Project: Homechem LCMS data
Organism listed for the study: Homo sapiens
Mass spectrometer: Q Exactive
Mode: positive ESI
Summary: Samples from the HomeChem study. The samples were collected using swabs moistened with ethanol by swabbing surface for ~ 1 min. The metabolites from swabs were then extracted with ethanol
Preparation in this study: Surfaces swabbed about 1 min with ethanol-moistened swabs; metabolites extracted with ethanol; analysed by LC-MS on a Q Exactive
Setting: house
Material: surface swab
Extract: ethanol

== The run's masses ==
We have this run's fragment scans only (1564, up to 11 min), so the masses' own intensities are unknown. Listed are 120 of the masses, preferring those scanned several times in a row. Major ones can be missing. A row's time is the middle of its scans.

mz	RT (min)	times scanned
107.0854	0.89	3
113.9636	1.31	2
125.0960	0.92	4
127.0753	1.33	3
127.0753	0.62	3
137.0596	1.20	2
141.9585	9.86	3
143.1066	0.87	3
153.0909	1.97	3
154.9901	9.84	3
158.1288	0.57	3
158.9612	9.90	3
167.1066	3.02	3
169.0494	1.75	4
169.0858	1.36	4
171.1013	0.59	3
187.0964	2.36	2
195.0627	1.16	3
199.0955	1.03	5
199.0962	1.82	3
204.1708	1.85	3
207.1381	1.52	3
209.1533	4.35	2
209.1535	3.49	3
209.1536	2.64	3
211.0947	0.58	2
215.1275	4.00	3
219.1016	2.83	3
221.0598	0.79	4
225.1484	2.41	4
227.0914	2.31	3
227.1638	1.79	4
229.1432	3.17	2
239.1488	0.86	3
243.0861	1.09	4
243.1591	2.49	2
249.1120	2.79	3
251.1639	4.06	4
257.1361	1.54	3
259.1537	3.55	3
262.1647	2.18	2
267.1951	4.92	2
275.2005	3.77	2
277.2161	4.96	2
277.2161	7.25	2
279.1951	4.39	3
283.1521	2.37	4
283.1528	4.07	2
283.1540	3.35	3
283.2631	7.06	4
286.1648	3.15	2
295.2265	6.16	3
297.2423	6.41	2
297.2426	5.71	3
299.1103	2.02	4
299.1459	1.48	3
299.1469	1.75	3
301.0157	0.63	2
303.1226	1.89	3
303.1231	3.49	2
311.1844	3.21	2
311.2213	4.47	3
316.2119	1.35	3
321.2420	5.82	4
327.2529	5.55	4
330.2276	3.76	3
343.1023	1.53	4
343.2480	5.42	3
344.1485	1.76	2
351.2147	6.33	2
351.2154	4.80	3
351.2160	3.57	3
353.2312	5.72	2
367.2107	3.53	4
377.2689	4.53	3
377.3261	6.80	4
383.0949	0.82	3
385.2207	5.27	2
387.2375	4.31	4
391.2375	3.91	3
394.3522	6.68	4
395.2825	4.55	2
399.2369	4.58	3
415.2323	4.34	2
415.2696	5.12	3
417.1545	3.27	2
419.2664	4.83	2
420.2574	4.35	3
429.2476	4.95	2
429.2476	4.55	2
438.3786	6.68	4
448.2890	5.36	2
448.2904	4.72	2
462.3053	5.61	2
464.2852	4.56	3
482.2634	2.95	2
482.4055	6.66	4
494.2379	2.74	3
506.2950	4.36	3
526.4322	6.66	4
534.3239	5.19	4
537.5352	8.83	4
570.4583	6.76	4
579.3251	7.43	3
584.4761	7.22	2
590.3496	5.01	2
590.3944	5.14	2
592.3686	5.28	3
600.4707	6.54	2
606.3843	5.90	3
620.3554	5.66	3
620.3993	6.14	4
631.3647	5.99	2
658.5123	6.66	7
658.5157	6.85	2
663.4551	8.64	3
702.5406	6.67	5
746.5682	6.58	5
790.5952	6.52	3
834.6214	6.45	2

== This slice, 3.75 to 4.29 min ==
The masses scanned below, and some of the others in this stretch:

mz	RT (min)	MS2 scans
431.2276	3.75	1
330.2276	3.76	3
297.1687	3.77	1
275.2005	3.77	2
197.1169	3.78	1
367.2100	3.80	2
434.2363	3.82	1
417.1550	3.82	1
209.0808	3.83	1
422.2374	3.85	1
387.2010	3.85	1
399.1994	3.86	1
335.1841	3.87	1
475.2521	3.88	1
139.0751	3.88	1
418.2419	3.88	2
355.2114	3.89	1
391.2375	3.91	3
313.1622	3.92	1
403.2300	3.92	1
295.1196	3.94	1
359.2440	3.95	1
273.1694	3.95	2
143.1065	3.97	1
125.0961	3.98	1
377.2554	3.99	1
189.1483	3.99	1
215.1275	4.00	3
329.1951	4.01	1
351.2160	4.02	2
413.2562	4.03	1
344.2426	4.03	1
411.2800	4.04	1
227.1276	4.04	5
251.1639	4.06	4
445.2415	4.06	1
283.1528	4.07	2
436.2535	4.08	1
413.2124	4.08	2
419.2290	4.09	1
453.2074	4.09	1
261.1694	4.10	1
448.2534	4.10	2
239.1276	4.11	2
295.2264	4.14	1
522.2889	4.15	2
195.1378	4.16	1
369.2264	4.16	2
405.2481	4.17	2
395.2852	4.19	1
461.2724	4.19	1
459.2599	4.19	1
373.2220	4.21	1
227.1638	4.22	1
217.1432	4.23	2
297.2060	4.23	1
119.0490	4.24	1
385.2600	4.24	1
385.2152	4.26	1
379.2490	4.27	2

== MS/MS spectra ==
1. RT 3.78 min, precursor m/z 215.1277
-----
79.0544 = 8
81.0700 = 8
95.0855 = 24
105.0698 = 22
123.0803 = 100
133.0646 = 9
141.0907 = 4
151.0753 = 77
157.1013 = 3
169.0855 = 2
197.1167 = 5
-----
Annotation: The ion is C11H19O4+. May be an in-source fragment. (p = 1.00).
Fragment ions:
- 197.1167 C11H17O3+ (H2O lost)
- 151.0753 C9H11O2+
- 141.0907 C8H13O2+ (C3H6O2 lost)
- 133.0646 C9H9O+
- 105.0698 C8H9+
- 95.0855 C7H11+ (C4H8O4 lost)
- 81.0700 C6H9+ (C5H10O4 lost)
- 79.0544 C6H7+ (C5H12O4 lost)

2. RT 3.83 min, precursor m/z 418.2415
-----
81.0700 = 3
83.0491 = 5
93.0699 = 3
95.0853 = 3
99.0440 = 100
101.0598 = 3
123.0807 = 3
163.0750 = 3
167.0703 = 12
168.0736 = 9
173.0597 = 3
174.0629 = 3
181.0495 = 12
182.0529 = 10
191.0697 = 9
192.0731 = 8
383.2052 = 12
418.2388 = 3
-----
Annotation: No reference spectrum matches. Formula: undetermined. Mass differences fit H2O + NH3 to 383.2052. Small ions: 167.0703 C9H11O3+, 99.0440 C5H7O2+, 83.0491 C5H7O+.

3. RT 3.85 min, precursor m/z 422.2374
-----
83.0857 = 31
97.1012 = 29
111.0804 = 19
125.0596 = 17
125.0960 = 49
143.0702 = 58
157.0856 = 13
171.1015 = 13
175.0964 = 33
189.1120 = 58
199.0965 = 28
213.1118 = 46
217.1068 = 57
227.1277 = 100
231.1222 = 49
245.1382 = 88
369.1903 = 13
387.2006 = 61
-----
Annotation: Ion formula probably C19H36NO9+.
Fragment ions:
- 387.2006 C19H31O8+ (H2O + NH3 lost)
- 369.1903 C19H29O7+ (2 H2O + NH3 lost)
- 245.1382 C12H21O5+ (C7H15NO4 lost)
- 231.1222 C11H19O5+ (C8H17NO4 lost)
- 227.1277 C12H19O4+ (C7H17NO5 lost)
- 217.1068 C10H17O5+
- 213.1118 C11H17O4+
- 199.0965 C10H15O4+
- 189.1120 C9H17O4+
- 175.0964 C8H15O4+
- 171.1015 C9H15O3+
- 157.0856 C8H13O3+
- 143.0702 C7H11O3+
- 125.0596 C7H9O2+
- 111.0804 C7H11O+
- 97.1012 C7H13+
- 83.0857 C6H11+

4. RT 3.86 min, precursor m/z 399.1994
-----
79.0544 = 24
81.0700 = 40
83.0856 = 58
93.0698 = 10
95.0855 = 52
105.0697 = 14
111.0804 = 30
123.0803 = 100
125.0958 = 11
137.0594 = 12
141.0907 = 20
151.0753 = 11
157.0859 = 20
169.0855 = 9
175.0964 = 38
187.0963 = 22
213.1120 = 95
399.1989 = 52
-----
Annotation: Ion formula probably C20H31O8+. A better scan would help confirm this. (p = 0.70).
Fragment ions:
- 399.1989 C20H31O8+ (precursor)
- 213.1120 C11H17O4+ (C9H14O4 lost)
- 187.0963 C9H15O4+
- 175.0964 C8H15O4+
- 169.0855 C9H13O3+
- 157.0859 C8H13O3+
- 151.0753 C9H11O2+
- 141.0907 C8H13O2+
- 137.0594 C8H9O2+
- 111.0804 C7H11O+
- 105.0697 C8H9+
- 95.0855 C7H11+
- 93.0698 C7H9+
- 83.0856 C6H11+
- 81.0700 C6H9+
- 79.0544 C6H7+

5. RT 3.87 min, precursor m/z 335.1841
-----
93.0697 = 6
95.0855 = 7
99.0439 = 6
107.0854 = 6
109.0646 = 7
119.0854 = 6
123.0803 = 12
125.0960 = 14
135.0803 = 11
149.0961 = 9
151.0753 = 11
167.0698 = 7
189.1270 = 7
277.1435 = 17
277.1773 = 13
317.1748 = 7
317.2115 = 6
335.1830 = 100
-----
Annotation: Ion formula probably C17H28NaO5+. A better scan would help confirm this. (p = 0.64).
Fragment ions:
- 335.1830 C17H28NaO5+ (precursor)
- 277.1773 C15H26NaO3+ (C2H2O2 lost)
- 189.1270 C13H17O+
- 167.0698 C9H11O3+ (C8H17NaO2 lost)
- 151.0753 C9H11O2+ (C8H17NaO3 lost)
- 149.0961 C10H13O+ (C7H15NaO4 lost)
- 119.0854 C9H11+
- 109.0646 C7H9O+
- 107.0854 C8H11+
- 99.0439 C5H7O2+
- 95.0855 C7H11+
- 93.0697 C7H9+

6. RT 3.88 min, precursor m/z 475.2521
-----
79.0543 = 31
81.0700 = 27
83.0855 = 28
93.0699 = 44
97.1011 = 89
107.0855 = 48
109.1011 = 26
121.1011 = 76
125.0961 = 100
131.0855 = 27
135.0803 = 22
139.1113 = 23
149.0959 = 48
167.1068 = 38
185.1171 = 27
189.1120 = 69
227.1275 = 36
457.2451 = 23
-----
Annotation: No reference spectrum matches. Formula candidates: C23H39O10+, score 0.65. If C23H39O10+: peaks explained: 227.1275 C12H19O4+, 189.1120 C9H17O4+, 185.1171 C10H17O3+, 167.1068 C10H15O2+, 149.0959 C10H13O+, 139.1113 C9H15O+, 131.0855 C10H11+, 109.1011 C8H13+, 107.0855 C8H11+, 97.1011 C7H13+, 93.0699 C7H9+, 83.0855 C6H11+, 81.0700 C6H9+, 79.0543 C6H7+.

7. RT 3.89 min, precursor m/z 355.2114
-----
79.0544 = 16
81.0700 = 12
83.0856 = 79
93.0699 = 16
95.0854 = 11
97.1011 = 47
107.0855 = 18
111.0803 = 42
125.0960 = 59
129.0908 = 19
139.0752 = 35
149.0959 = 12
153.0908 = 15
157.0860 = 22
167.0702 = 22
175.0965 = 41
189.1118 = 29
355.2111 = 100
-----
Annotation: Ion formula probably C19H31O6+. (p = 0.88).
Fragment ions:
- 355.2111 C19H31O6+ (precursor)
- 189.1118 C9H17O4+ (C10H14O2 lost)
- 175.0965 C8H15O4+ (C11H16O2 lost)
- 167.0702 C9H11O3+ (C10H20O3 lost)
- 157.0860 C8H13O3+ (C11H18O3 lost)
- 153.0908 C9H13O2+
- 149.0959 C10H13O+
- 139.0752 C8H11O2+
- 129.0908 C7H13O2+
- 111.0803 C7H11O+
- 107.0855 C8H11+
- 97.1011 C7H13+
- 95.0854 C7H11+
- 93.0699 C7H9+
- 83.0856 C6H11+
- 81.0700 C6H9+
- 79.0544 C6H7+

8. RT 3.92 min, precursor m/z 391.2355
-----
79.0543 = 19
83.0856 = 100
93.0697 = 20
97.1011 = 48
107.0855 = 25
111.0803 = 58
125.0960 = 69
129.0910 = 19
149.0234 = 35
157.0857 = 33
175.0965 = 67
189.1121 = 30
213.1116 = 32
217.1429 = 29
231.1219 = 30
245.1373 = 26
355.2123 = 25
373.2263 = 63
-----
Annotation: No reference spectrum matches. Formula candidates: C23H32N2NaO2+, score 0.09. Small ions: 157.0857 C8H13O3+, 129.0910 C7H13O2+, 111.0803 C7H11O+, 107.0855 C8H11+, 97.1011 C7H13+, 93.0697 C7H9+, 83.0856 C6H11+, 79.0543 C6H7+.

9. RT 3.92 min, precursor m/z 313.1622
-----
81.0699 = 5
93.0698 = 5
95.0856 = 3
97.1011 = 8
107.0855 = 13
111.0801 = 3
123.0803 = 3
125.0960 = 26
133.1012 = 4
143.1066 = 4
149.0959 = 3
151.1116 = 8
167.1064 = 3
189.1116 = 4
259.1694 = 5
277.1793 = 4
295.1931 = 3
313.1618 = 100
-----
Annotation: Ion formula probably C14H26NaO6+. This ion alone may not settle the call. (p = 0.59).
Fragment ions:
- 313.1618 C14H26NaO6+ (precursor)
- 189.1116 C9H17O4+ (C5H9NaO2 lost)
- 167.1064 C10H15O2+
- 151.1116 C10H15O+
- 149.0959 C10H13O+
- 143.1066 C8H15O2+ (C6H11NaO4 lost)
- 133.1012 C10H13+
- 111.0801 C7H11O+
- 107.0855 C8H11+
- 97.1011 C7H13+
- 95.0856 C7H11+
- 93.0698 C7H9+
- 81.0699 C6H9+

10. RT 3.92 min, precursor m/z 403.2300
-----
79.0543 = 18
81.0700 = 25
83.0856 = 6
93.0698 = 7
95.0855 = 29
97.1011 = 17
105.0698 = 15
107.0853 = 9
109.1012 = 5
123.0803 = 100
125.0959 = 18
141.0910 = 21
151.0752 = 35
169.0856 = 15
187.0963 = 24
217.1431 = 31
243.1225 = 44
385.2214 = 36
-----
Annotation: Ion C18H36NaO8+, likely [M+Na]+ of C18H36O8; structure open. This ion alone may not settle the call. (p = 0.79).
Fragment ions:
- 217.1431 C11H21O4+ (C7H15NaO4 lost)
- 187.0963 C9H15O4+
- 169.0856 C9H13O3+
- 151.0752 C9H11O2+
- 141.0910 C8H13O2+
- 109.1012 C8H13+
- 107.0853 C8H11+
- 105.0698 C8H9+
- 97.1011 C7H13+
- 95.0855 C7H11+
- 93.0698 C7H9+
- 83.0856 C6H11+
- 81.0700 C6H9+
- 79.0543 C6H7+

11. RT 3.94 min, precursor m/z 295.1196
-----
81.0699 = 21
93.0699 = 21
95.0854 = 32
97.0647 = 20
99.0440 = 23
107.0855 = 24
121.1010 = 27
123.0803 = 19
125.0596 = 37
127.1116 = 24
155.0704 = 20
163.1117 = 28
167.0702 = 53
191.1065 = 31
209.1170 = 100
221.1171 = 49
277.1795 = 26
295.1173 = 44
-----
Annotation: Ion formula probably C15H19O6+. (p = 0.79).
Fragment ions:
- 295.1173 C15H19O6+ (precursor)
- 221.1171 C13H17O3+ (C2H2O3 lost)
- 209.1170 C12H17O3+ (C3H2O3 lost)
- 191.1065 C12H15O2+ (C3H4O4 lost)
- 167.0702 C9H11O3+ (C6H8O3 lost)
- 163.1117 C11H15O+ (C4H4O5 lost)
- 155.0704 C8H11O3+ (C7H8O3 lost)
- 127.1116 C8H15O+ (C7H4O5 lost)
- 125.0596 C7H9O2+ (C8H10O4 lost)
- 107.0855 C8H11+ (C7H8O6 lost)
- 99.0440 C5H7O2+ (C10H12O4 lost)
- 97.0647 C6H9O+ (C9H10O5 lost)
- 95.0854 C7H11+
- 93.0699 C7H9+
- 81.0699 C6H9+
Chance of each structure for C15H18O6 [M+H]+:
- Tutin, C=C(C)C1C2OC(=O)C1C1(O)C3OC3C3(CO3)C1(C)C2O: 0.11
- Corianin, C=C(C)C1C2OC(=O)C1C1(O)C3OC3C3(O)COC2C31C: 0.04
- something else: 0.85

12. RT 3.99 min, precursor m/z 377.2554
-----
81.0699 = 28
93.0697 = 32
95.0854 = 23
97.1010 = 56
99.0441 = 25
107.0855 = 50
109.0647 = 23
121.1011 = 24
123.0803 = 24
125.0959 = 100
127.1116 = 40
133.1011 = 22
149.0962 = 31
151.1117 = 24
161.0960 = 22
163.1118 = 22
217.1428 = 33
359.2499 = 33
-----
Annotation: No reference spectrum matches. Formula: undetermined. Small ions: 163.1118 C11H15O+, 151.1117 C10H15O+, 149.0962 C10H13O+, 133.1011 C10H13+, 127.1116 C8H15O+, 109.0647 C7H9O+, 107.0855 C8H11+, 99.0441 C5H7O2+, 97.1010 C7H13+, 95.0854 C7H11+, 93.0697 C7H9+, 81.0699 C6H9+.

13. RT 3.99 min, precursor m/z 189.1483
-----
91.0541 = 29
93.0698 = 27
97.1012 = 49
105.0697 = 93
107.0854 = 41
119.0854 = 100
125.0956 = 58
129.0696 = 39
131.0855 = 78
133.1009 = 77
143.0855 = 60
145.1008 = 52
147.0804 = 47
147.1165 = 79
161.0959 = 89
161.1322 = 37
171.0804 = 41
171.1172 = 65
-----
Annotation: Ion C10H21O3+, likely [M+H]+ of C10H20O3; structure open.

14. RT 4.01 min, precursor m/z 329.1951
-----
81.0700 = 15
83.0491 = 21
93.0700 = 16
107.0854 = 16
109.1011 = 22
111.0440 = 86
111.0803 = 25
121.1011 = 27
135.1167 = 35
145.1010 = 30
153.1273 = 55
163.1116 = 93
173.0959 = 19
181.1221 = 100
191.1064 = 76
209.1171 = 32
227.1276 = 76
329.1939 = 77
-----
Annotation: Ion formula probably C17H29O6+. The call may need more than this one scan. (p = 0.66).
Fragment ions:
- 329.1939 C17H29O6+ (precursor)
- 227.1276 C12H19O4+ (C5H10O2 lost)
- 209.1171 C12H17O3+ (C5H12O3 lost)
- 181.1221 C11H17O2+ (C6H12O4 lost)
- 173.0959 C12H13O+
- 163.1116 C11H15O+ (C6H14O5 lost)
- 153.1273 C10H17O+ (C7H12O5 lost)
- 145.1010 C11H13+
- 135.1167 C10H15+ (C7H14O6 lost)
- 111.0803 C7H11O+
- 111.0440 C6H7O2+
- 109.1011 C8H13+
- 107.0854 C8H11+
- 93.0700 C7H9+
- 83.0491 C5H7O+
- 81.0700 C6H9+

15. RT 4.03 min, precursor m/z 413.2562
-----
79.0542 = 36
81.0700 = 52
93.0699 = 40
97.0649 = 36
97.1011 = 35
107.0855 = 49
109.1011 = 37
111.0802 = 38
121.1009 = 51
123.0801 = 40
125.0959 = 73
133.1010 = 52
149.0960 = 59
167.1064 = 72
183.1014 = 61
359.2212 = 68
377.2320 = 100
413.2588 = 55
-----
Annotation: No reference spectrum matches. Formula: undetermined. Small ions: 149.0960 C10H13O+, 133.1010 C10H13+, 111.0802 C7H11O+, 109.1011 C8H13+, 107.0855 C8H11+, 97.1011 C7H13+, 97.0649 C6H9O+, 93.0699 C7H9+, 81.0700 C6H9+, 79.0542 C6H7+.

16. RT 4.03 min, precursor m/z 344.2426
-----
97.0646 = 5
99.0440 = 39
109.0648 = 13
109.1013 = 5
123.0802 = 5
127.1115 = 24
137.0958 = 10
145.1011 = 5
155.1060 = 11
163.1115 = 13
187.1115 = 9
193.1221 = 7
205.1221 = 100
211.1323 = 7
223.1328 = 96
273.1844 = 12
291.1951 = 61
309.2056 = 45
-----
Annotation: Ion C18H34NO5+, likely [M+NH4]+ of C18H30O5; structure open. (p = 0.91).
Fragment ions:
- 309.2056 C18H29O4+ (H2O + NH3 lost)
- 291.1951 C18H27O3+ (2 H2O + NH3 lost)
- 273.1844 C18H25O2+
- 211.1323 C12H19O3+ (C6H15NO2 lost)
- 187.1115 C13H15O+
- 163.1115 C11H15O+
- 155.1060 C9H15O2+ (C9H19NO3 lost)
- 145.1011 C11H13+
- 137.0958 C9H13O+
- 127.1115 C8H15O+
- 109.1013 C8H13+
- 109.0648 C7H9O+
- 99.0440 C5H7O2+
- 97.0646 C6H9O+

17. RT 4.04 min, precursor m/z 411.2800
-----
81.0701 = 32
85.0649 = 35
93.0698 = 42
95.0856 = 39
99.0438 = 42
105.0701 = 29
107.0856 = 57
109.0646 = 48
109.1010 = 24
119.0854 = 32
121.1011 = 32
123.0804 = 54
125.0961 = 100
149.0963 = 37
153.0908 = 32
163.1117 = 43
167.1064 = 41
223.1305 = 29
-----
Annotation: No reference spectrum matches. Formula: undetermined. Small ions: 163.1117 C11H15O+, 149.0963 C10H13O+, 119.0854 C9H11+, 109.1010 C8H13+, 109.0646 C7H9O+, 107.0856 C8H11+, 105.0701 C8H9+, 99.0438 C5H7O2+, 95.0856 C7H11+, 93.0698 C7H9+, 85.0649 C5H9O+, 81.0701 C6H9+.

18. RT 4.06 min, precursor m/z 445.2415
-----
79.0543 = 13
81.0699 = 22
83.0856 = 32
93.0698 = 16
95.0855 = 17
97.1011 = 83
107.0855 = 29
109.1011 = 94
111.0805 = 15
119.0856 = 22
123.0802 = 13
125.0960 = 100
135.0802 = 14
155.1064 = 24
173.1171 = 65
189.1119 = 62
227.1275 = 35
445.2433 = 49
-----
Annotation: Ion C22H37O9+, likely [M+H]+ of C22H36O9; structure open. (p = 0.73).
Fragment ions:
- 445.2433 C22H37O9+ (precursor)
- 227.1275 C12H19O4+
- 189.1119 C9H17O4+
- 173.1171 C9H17O3+
- 155.1064 C9H15O2+
- 119.0856 C9H11+
- 111.0805 C7H11O+
- 109.1011 C8H13+
- 107.0855 C8H11+
- 97.1011 C7H13+
- 95.0855 C7H11+
- 93.0698 C7H9+
- 83.0856 C6H11+
- 81.0699 C6H9+
- 79.0543 C6H7+

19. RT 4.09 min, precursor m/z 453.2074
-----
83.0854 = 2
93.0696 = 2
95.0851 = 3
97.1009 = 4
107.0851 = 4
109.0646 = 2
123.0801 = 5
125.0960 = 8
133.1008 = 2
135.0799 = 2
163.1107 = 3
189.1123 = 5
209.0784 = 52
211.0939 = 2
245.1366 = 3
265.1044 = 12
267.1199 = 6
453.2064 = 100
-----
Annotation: Ion C21H34NaO9+, likely [M+Na]+ of C21H34O9; structure open. (p = 0.88).
Fragment ions:
- 453.2064 C21H34NaO9+ (precursor)
- 267.1199 C12H20NaO5+ (C9H14O4 lost)
- 265.1044 C12H18NaO5+ (C9H16O4 lost)
- 245.1366 C10H22NaO5+
- 209.0784 C9H14NaO4+
- 189.1123 C9H17O4+
- 163.1107 C11H15O+
- 109.0646 C7H9O+
- 107.0851 C8H11+
- 97.1009 C7H13+
- 95.0851 C7H11+

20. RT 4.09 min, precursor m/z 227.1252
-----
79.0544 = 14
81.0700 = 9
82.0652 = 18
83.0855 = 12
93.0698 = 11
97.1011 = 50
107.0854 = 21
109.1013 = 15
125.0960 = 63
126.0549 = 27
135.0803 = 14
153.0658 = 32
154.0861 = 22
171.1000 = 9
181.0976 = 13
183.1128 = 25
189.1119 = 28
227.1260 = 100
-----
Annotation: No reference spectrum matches. Formula: undetermined. Small ions: 154.0861 C8H12NO2+, 153.0658 C7H9N2O2+, 97.1011 C7H13+, 83.0855 C6H11+, 82.0652 C5H8N+.

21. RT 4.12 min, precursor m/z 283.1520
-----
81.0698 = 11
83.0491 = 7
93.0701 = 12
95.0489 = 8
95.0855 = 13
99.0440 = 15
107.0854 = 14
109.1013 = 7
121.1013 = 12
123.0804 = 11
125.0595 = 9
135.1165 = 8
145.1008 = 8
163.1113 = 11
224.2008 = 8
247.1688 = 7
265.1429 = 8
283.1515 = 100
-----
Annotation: Ion formula probably C13H24NaO5+. This ion alone may not settle the call. (p = 0.58).
Fragment ions:
- 283.1515 C13H24NaO5+ (precursor)
- 163.1113 C11H15O+
- 145.1008 C11H13+
- 135.1165 C10H15+
- 125.0595 C7H9O2+
- 109.1013 C8H13+ (C5H11NaO5 lost)
- 107.0854 C8H11+
- 99.0440 C5H7O2+ (C8H17NaO3 lost)
- 95.0855 C7H11+ (C6H13NaO5 lost)
- 95.0489 C6H7O+
- 93.0701 C7H9+
- 83.0491 C5H7O+
- 81.0698 C6H9+

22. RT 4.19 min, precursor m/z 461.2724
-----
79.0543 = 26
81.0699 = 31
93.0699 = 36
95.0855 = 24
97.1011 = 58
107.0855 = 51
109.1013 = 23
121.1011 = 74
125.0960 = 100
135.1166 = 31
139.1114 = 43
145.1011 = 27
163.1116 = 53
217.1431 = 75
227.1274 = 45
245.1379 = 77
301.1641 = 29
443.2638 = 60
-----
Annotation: Ion C23H41O9+, likely [M+H]+ of C23H40O9; structure open. (p = 0.81).
Fragment ions:
- 443.2638 C23H39O8+ (H2O lost)
- 301.1641 C15H25O6+ (C8H16O3 lost)
- 245.1379 C12H21O5+
- 227.1274 C12H19O4+
- 217.1431 C11H21O4+
- 163.1116 C11H15O+
- 145.1011 C11H13+
- 139.1114 C9H15O+
- 135.1166 C10H15+
- 109.1013 C8H13+
- 107.0855 C8H11+
- 97.1011 C7H13+
- 95.0855 C7H11+
- 93.0699 C7H9+
- 81.0699 C6H9+
- 79.0543 C6H7+

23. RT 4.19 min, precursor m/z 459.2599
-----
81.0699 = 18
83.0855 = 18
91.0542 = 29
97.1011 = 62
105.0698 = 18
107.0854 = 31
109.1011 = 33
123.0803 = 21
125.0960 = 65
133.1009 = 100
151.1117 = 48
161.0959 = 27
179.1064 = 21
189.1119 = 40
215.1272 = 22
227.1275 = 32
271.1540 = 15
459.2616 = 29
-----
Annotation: Ion formula probably C23H39O9+. (p = 0.83).
Fragment ions:
- 459.2616 C23H39O9+ (precursor)
- 271.1540 C14H23O5+ (C9H16O4 lost)
- 227.1275 C12H19O4+
- 215.1272 C11H19O4+
- 189.1119 C9H17O4+
- 179.1064 C11H15O2+
- 161.0959 C11H13O+
- 151.1117 C10H15O+
- 133.1009 C10H13+
- 109.1011 C8H13+
- 107.0854 C8H11+
- 105.0698 C8H9+
- 97.1011 C7H13+
- 91.0542 C7H7+
- 83.0855 C6H11+
- 81.0699 C6H9+

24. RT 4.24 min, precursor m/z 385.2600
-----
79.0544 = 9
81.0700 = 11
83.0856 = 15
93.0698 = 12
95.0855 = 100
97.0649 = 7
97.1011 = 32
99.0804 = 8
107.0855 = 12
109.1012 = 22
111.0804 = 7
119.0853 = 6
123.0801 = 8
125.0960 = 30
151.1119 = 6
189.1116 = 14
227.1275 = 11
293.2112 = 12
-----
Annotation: Ion formula probably C21H37O6+. (p = 0.74).
Fragment ions:
- 293.2112 C18H29O3+ (C3H8O3 lost)
- 227.1275 C12H19O4+ (C9H18O2 lost)
- 189.1116 C9H17O4+ (C12H20O2 lost)
- 151.1119 C10H15O+
- 119.0853 C9H11+
- 111.0804 C7H11O+
- 109.1012 C8H13+
- 107.0855 C8H11+
- 99.0804 C6H11O+
- 97.1011 C7H13+
- 97.0649 C6H9O+
- 95.0855 C7H11+
- 93.0698 C7H9+
- 83.0856 C6H11+
- 81.0700 C6H9+
- 79.0544 C6H7+

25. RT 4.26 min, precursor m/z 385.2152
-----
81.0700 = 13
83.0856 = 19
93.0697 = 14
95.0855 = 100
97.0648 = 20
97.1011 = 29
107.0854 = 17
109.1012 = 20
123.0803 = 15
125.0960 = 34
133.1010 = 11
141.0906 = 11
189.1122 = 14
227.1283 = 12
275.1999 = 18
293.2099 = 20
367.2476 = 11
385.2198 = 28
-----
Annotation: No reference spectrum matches. Formula: undetermined. Small ions: 141.0906 C8H13O2+, 133.1010 C10H13+, 109.1012 C8H13+, 107.0854 C8H11+, 97.1011 C7H13+, 97.0648 C6H9O+, 95.0855 C7H11+, 93.0697 C7H9+, 83.0856 C6H11+, 81.0700 C6H9+.

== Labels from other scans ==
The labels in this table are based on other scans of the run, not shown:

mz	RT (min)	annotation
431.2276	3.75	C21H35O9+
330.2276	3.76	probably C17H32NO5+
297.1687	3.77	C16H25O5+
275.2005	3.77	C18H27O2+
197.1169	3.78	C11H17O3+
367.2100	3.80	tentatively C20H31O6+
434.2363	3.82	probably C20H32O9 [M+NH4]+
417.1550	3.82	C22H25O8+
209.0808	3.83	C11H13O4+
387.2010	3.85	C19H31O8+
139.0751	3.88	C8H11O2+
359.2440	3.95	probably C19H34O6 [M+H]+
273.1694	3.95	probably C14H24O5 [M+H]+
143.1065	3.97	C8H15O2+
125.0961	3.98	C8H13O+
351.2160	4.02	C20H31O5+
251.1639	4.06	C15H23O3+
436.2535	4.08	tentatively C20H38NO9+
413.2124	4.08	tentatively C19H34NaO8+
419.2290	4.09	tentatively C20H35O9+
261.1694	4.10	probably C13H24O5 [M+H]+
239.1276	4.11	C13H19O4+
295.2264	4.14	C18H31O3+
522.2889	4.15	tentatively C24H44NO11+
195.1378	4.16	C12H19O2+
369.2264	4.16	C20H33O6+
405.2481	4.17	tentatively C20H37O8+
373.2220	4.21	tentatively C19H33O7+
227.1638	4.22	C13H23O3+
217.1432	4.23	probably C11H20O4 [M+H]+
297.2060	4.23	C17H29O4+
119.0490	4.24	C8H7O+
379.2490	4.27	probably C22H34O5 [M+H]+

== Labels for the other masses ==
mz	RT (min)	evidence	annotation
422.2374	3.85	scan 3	tentatively C19H36NO9+
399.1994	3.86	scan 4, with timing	probably [M+H-H2O]+ of the molecule that gives 434.2363 (C20H32O9)
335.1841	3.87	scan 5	tentatively C17H28NaO5+
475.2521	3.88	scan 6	no label
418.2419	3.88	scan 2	no label
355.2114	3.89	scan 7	tentatively C19H31O6+
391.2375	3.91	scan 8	no label
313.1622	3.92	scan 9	tentatively C14H26NaO6+
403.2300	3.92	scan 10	probably C18H36O8 [M+Na]+
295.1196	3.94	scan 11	tentatively C15H19O6+
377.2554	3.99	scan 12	no label
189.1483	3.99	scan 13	probably C10H20O3 [M+H]+
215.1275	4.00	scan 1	C11H19O4+
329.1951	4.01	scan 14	tentatively C17H29O6+
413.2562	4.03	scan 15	no label
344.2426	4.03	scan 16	probably C18H30O5 [M+NH4]+
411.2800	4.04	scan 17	no label
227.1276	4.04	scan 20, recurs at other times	no label (perhaps background, or a peak's tail)
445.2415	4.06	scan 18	probably C22H36O9 [M+H]+
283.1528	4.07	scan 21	tentatively C13H24NaO5+
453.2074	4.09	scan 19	probably C21H34O9 [M+Na]+
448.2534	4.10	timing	probably [M+NH4]+ of the molecule that gives 453.2074 (C21H34O9)
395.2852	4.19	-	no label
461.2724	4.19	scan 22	probably C23H40O9 [M+H]+
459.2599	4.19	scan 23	tentatively C23H39O9+
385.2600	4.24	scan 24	tentatively C21H37O6+
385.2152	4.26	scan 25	no label

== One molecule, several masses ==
- At 3.82 min, 2 masses probably come from one molecule, C20H32O9: 434.2363 [M+NH4]+ and 399.1994 [M+H-H2O]+.
- At 4.09 min, 2 masses probably come from one molecule, C21H34O9: 453.2074 [M+Na]+ and 448.2534 [M+NH4]+.